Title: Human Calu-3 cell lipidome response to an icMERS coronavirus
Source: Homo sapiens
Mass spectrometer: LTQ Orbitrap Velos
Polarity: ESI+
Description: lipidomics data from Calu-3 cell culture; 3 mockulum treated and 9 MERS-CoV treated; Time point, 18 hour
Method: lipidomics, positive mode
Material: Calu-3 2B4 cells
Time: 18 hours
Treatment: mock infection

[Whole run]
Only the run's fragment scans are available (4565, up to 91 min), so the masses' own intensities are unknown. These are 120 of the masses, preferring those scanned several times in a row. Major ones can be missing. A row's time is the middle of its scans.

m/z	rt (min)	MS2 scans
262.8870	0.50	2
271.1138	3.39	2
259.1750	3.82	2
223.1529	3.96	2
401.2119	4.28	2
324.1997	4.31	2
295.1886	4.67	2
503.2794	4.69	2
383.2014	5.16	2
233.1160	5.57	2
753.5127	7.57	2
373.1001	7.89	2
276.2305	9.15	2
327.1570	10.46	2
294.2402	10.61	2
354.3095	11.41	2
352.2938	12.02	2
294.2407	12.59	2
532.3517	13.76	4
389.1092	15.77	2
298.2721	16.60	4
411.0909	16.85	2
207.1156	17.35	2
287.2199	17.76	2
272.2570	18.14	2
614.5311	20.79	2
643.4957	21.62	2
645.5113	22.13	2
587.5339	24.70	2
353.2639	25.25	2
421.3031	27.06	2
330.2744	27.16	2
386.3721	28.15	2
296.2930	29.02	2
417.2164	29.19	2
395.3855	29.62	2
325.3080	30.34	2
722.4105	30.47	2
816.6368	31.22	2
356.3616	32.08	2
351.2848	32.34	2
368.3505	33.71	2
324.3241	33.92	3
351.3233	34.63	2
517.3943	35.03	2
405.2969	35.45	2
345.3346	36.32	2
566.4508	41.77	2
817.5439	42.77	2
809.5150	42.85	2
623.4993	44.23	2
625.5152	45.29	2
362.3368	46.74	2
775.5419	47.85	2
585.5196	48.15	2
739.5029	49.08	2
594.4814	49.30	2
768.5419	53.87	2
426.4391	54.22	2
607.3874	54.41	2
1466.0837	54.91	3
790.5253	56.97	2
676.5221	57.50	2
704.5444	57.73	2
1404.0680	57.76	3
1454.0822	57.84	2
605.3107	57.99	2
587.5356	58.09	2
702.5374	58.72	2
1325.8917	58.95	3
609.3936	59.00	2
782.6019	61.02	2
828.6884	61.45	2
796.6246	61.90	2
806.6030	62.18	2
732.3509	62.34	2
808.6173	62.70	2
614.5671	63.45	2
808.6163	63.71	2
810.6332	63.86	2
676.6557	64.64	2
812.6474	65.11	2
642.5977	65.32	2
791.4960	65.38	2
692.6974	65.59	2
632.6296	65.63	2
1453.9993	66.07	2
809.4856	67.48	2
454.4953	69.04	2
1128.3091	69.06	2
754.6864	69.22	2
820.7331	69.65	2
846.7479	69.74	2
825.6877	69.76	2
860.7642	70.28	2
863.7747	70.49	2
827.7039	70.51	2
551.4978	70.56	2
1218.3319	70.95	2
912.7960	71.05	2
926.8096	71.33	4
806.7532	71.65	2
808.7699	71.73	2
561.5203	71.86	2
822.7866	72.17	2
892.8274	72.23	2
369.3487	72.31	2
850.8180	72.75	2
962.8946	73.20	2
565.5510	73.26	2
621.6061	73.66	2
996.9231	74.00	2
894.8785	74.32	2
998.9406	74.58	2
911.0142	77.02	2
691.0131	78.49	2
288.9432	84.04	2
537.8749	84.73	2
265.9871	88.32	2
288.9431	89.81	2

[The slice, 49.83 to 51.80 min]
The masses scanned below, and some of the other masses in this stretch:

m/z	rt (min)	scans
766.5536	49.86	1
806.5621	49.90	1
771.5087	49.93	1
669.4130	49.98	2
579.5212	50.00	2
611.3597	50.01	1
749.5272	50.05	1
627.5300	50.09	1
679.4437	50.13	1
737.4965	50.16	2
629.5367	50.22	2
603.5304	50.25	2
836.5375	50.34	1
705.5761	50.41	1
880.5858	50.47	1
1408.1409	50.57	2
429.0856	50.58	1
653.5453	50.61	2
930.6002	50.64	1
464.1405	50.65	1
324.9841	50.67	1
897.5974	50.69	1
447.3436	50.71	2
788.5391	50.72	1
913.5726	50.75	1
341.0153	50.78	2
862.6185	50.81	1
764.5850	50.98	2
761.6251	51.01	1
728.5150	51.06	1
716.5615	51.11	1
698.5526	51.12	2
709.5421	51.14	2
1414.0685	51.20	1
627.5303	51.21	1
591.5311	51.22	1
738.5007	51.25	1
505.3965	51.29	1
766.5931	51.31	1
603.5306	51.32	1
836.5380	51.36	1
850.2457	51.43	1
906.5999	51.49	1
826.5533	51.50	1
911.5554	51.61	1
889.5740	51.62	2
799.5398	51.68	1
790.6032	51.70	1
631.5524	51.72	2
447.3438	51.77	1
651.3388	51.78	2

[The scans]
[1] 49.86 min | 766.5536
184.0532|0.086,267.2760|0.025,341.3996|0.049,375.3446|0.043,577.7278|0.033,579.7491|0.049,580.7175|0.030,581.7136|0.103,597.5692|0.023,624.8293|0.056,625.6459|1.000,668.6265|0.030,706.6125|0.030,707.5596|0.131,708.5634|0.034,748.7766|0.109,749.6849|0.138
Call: Tentative composition C40H81NO10P+. Much of the strong signal is not assigned to this ion.

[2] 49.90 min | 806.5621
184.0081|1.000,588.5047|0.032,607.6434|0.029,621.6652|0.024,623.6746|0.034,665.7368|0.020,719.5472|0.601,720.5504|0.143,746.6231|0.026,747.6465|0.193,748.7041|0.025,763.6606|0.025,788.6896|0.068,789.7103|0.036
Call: Tentative composition C46H81NO8P+. A better scan would help confirm this.

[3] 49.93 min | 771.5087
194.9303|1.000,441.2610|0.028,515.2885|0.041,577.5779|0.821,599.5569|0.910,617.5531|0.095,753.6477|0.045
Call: Tentative composition C40H77NaO10P+. Another ion of the same compound would help confirm this.
Peak formulas, by exact mass: 599.5569 C37H75O5+

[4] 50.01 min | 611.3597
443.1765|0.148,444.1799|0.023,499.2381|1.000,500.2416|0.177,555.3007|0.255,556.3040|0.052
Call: Tentative composition C40H52O3P+. Likely class: Benzene and substituted derivatives.
Possible structures for C40H51O3P [M+H]+ (probability): CC(C)(C)c1ccc(OP(Oc2ccc(-c3ccccc3)cc2)Oc2ccc(C(C)(C)C)cc2C(C)(C)C)c(C(C)(C)C)c1 (in silico), p=10%; not listed, p=90%
Peak formulas, by exact mass: 555.3007 C36H44O3P+; 499.2381 C32H36O3P+; 443.1765 C28H28O3P+

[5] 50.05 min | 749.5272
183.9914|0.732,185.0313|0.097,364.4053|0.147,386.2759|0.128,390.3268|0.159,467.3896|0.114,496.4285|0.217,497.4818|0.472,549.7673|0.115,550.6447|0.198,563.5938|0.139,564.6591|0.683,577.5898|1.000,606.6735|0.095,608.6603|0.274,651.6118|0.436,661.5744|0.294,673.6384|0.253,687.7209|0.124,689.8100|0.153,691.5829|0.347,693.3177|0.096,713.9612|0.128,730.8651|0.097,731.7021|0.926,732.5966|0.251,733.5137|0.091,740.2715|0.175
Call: Tentative composition C40H78O10P+.

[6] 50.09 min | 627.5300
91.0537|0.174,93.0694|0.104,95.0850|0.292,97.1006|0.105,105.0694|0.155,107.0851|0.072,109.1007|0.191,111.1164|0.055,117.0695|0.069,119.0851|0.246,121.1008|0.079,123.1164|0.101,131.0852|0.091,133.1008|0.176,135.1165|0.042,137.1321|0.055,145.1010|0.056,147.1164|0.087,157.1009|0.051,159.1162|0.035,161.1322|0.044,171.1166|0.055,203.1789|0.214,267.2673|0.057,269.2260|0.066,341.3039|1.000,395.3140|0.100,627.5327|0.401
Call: Tentative composition C41H71O4+.
Peak formulas, by exact mass: 627.5327 C41H71O4+ precursor; 395.3140 C24H43O4+; 341.3039 C21H41O3+; 269.2260 C20H29+; 267.2673 C18H35O+; 203.1789 C15H23+; 171.1166 C13H15+; 161.1322 C12H17+; 157.1009 C12H13+; 147.1164 C11H15+; 145.1010 C11H13+; 137.1321 C10H17+; 135.1165 C10H15+; 133.1008 C10H13+; 131.0852 C10H11+; 123.1164 C9H15+; 121.1008 C9H13+; 119.0851 C9H11+; 117.0695 C9H9+; 111.1164 C8H15+; 109.1007 C8H13+; 107.0851 C8H11+; 105.0694 C8H9+; 97.1006 C7H13+; 95.0850 C7H11+; 93.0694 C7H9+; 91.0537 C7H7+

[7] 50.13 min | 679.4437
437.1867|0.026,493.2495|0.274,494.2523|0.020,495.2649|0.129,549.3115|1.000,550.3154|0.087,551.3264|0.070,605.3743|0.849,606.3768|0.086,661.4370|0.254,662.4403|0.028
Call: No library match. Ranked ion formulas (unconfirmed): C44H59N2O4+, score 0.55. The first would be C44H58N2O4 as [M+H]+. Assuming C44H59N2O4+: fragment formulas: 661.4370 C44H57N2O3+, 605.3743 C40H49N2O3+, 551.3264 C36H43N2O3+, 549.3115 C36H41N2O3+, 495.2649 C32H35N2O3+, 493.2495 C32H33N2O3+. Losses from the precursor: H2O to 661.4370.

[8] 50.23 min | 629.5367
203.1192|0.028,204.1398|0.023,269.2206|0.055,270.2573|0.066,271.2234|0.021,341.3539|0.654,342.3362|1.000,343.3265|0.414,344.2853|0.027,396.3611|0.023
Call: Tentative composition C41H71O4+. The selected precursor is its M+2 isotope peak.

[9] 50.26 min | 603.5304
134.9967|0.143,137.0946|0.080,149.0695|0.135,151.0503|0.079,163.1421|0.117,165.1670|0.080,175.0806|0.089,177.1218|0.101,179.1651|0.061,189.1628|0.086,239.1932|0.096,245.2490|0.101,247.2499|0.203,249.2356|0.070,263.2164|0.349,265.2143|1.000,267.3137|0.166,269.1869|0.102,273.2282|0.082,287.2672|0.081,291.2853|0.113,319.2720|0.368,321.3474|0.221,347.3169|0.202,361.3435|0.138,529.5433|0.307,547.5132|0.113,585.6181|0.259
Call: Composition C39H71O4+; not identified further. A better scan would help confirm this.

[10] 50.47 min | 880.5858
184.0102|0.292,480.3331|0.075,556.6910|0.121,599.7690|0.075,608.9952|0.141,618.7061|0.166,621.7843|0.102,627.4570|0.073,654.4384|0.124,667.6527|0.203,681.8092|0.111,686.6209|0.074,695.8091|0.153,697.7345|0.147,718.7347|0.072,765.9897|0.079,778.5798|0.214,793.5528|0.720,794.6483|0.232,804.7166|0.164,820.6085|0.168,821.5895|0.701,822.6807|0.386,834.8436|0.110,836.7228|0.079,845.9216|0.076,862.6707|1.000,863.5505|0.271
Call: Tentative composition C45H87NO13P+. A better scan would help confirm this.

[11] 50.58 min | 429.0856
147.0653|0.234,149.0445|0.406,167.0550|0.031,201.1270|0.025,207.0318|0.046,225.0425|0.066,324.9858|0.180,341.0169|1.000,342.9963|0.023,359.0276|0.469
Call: Reads as siloxane background ion.

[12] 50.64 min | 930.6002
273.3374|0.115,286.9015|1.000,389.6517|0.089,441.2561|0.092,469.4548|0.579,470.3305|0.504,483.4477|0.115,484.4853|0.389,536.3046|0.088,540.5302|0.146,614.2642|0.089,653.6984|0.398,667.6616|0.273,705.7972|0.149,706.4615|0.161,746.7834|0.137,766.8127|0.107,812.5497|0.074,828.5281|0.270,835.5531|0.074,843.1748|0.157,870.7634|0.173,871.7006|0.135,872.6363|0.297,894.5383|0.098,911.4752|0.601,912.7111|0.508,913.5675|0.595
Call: Tentative composition C49H89NO13P+.

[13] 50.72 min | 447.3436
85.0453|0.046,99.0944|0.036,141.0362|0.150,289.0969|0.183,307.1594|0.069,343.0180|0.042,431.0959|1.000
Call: Tentative composition C28H47O4+. A better scan would help confirm this. Much of the strong signal is not assigned to this ion.

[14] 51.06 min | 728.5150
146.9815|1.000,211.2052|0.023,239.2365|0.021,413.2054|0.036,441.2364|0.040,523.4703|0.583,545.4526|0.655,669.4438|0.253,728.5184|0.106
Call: Ion C38H76NNaO8P+, likely [M+Na]+ of C38H76NO8P; structure open. Likely class: Glycerophospholipids.
Peak formulas, by exact mass: 728.5184 C38H76NNaO8P+ precursor; 669.4438 C35H67NaO8P+; 146.9815 C2H5NaO4P+

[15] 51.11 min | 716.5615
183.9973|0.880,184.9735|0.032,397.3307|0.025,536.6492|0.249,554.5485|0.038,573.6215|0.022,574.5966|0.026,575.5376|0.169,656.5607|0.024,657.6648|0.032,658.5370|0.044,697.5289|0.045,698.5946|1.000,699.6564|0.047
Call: Tentative composition C40H78NO9+. A better scan would help confirm this. Much of the strong signal is not assigned to this ion.

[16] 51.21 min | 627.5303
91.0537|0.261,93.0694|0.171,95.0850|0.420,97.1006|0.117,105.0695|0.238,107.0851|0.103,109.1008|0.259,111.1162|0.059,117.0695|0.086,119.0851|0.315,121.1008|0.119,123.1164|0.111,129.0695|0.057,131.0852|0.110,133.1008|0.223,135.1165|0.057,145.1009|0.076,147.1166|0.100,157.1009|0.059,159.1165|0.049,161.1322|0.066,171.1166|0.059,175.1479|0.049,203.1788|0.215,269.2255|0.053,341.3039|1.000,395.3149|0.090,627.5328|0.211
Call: Tentative composition C41H71O4+.
Peak formulas, by exact mass: 627.5328 C41H71O4+ precursor; 395.3149 C24H43O4+; 341.3039 C21H41O3+; 269.2255 C20H29+; 203.1788 C15H23+; 175.1479 C13H19+; 171.1166 C13H15+; 161.1322 C12H17+; 159.1165 C12H15+; 157.1009 C12H13+; 147.1166 C11H15+; 145.1009 C11H13+; 135.1165 C10H15+; 133.1008 C10H13+; 131.0852 C10H11+; 129.0695 C10H9+; 123.1164 C9H15+; 121.1008 C9H13+; 119.0851 C9H11+; 117.0695 C9H9+; 111.1162 C8H15+; 109.1008 C8H13+; 107.0851 C8H11+; 105.0695 C8H9+; 97.1006 C7H13+; 95.0850 C7H11+; 93.0694 C7H9+; 91.0537 C7H7+

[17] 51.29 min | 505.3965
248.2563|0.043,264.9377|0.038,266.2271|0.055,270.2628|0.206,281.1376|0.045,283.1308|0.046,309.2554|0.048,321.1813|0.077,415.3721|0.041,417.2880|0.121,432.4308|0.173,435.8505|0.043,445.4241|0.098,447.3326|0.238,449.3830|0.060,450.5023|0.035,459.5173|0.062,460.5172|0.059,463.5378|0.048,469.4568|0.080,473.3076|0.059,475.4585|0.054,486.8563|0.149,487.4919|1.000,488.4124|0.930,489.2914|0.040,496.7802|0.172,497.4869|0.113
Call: Composition C30H53N2O4+; not identified further. A better scan would help confirm this. Much of the strong signal is not assigned to this ion.

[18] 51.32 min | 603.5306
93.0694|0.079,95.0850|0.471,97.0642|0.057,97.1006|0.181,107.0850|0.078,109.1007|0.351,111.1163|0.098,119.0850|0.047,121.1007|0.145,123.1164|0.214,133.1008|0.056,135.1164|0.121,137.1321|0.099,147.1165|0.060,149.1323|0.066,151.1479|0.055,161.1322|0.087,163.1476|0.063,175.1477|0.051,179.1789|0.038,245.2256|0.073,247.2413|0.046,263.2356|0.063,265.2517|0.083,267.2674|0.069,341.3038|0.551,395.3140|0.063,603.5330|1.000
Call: Ion C39H71O4+, likely [M+H-H2O]+ of C39H72O5; structure open.
Peak formulas, by exact mass: 603.5330 C39H71O4+ precursor; 395.3140 C24H43O4+; 341.3038 C21H41O3+; 267.2674 C18H35O+; 265.2517 C18H33O+; 263.2356 C18H31O+; 247.2413 C18H31+; 245.2256 C18H29+; 179.1789 C13H23+; 175.1477 C13H19+; 163.1476 C12H19+; 161.1322 C12H17+; 151.1479 C11H19+; 149.1323 C11H17+; 147.1165 C11H15+; 137.1321 C10H17+; 135.1164 C10H15+; 133.1008 C10H13+; 123.1164 C9H15+; 121.1007 C9H13+; 119.0850 C9H11+; 111.1163 C8H15+; 109.1007 C8H13+; 107.0850 C8H11+; 97.1006 C7H13+; 97.0642 C6H9O+; 95.0850 C7H11+; 93.0694 C7H9+

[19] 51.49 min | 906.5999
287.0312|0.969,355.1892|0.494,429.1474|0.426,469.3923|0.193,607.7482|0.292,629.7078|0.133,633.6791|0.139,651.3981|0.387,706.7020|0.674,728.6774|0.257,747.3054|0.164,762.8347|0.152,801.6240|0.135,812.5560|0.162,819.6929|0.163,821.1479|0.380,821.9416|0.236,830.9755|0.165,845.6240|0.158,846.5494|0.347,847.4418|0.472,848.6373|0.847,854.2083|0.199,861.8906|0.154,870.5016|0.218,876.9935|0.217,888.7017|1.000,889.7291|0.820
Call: Tentative composition C47H89NO13P+. Much of the strong signal is not assigned to this ion.

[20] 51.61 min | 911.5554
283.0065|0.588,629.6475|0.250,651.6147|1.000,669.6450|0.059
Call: Tentative composition C47H85NaO13P+. A better scan would help confirm this.

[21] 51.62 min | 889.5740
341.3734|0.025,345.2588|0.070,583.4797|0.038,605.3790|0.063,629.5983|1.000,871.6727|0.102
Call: Ion C47H86O13P+, likely [M+H]+ of C47H85O13P; structure open. Likely class: Glycerophospholipids. A better scan would help confirm this.
Peak formulas, by exact mass: 605.3790 C31H58O9P+

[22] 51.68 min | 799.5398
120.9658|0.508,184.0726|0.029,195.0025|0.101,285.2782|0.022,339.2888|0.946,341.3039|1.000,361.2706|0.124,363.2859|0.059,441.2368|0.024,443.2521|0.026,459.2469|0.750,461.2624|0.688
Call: Tentative composition C42H81NaO10P+.
Peak formulas, by exact mass: 461.2624 C21H43NaO7P+; 459.2469 C21H41NaO7P+; 363.2859 C21H40NaO3+; 361.2706 C21H38NaO3+; 341.3039 C21H41O3+; 339.2888 C21H39O3+; 195.0025 C3H9NaO6P+

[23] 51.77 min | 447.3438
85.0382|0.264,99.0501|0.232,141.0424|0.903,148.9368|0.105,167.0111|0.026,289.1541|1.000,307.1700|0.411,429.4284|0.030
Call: Tentative composition C28H47O4+. A better scan would help confirm this. Much of the strong signal is not assigned to this ion.

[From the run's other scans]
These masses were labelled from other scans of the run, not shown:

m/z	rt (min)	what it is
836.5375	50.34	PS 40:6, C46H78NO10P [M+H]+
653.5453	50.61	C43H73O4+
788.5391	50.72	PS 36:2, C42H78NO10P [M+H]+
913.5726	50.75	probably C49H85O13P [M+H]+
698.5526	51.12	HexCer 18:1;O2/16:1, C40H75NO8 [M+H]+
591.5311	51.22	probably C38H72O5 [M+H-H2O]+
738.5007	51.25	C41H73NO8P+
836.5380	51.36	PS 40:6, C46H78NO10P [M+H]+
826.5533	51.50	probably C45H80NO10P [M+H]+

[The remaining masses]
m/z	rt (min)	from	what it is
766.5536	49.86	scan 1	tentatively C40H81NO10P+ (the spectrum may be mixed)
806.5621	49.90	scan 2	tentatively C46H81NO8P+
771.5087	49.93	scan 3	tentatively C40H77NaO10P+
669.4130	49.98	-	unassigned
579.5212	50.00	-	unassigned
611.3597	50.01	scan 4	tentatively C40H52O3P+
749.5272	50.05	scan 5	tentatively C40H78O10P+
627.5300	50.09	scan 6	tentatively C41H71O4+
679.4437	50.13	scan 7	unassigned
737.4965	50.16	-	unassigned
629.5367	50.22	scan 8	perhaps an isotope peak of C41H71O4+
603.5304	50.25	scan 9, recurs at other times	probably C39H71O4+ (perhaps background, or a peak's tail)
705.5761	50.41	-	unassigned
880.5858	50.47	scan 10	tentatively C45H87NO13P+
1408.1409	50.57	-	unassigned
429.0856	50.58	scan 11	probably a siloxane background ion
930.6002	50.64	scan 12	tentatively C49H89NO13P+
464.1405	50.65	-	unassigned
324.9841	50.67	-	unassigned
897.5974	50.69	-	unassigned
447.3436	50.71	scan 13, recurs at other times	tentatively C28H47O4+ (the spectrum may be mixed) (perhaps background, or a peak's tail)
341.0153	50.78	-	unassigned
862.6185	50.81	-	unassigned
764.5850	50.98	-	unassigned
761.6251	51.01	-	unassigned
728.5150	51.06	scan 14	probably C38H76NO8P [M+Na]+
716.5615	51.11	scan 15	tentatively C40H78NO9+ (the spectrum may be mixed)
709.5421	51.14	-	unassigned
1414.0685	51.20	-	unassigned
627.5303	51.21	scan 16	tentatively C41H71O4+
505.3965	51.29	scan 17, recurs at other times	probably C30H53N2O4+ (the spectrum may be mixed) (perhaps background, or a peak's tail)
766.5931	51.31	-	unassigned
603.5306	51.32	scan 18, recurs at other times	probably C39H72O5 [M+H-H2O]+ (perhaps background, or a peak's tail)
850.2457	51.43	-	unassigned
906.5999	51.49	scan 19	tentatively C47H89NO13P+ (the spectrum may be mixed)
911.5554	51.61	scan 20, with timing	probably [M+Na]+ of the molecule that gives 889.5740 (C47H85O13P)
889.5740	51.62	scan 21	probably C47H85O13P [M+H]+
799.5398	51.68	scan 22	tentatively C42H81NaO10P+
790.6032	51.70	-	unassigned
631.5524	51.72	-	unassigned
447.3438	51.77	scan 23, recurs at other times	tentatively C28H47O4+ (the spectrum may be mixed) (perhaps background, or a peak's tail)
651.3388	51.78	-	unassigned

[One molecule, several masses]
- At 51.62 min, 2 masses probably come from one molecule, C47H85O13P: 889.5740 [M+H]+ and 911.5554 [M+Na]+.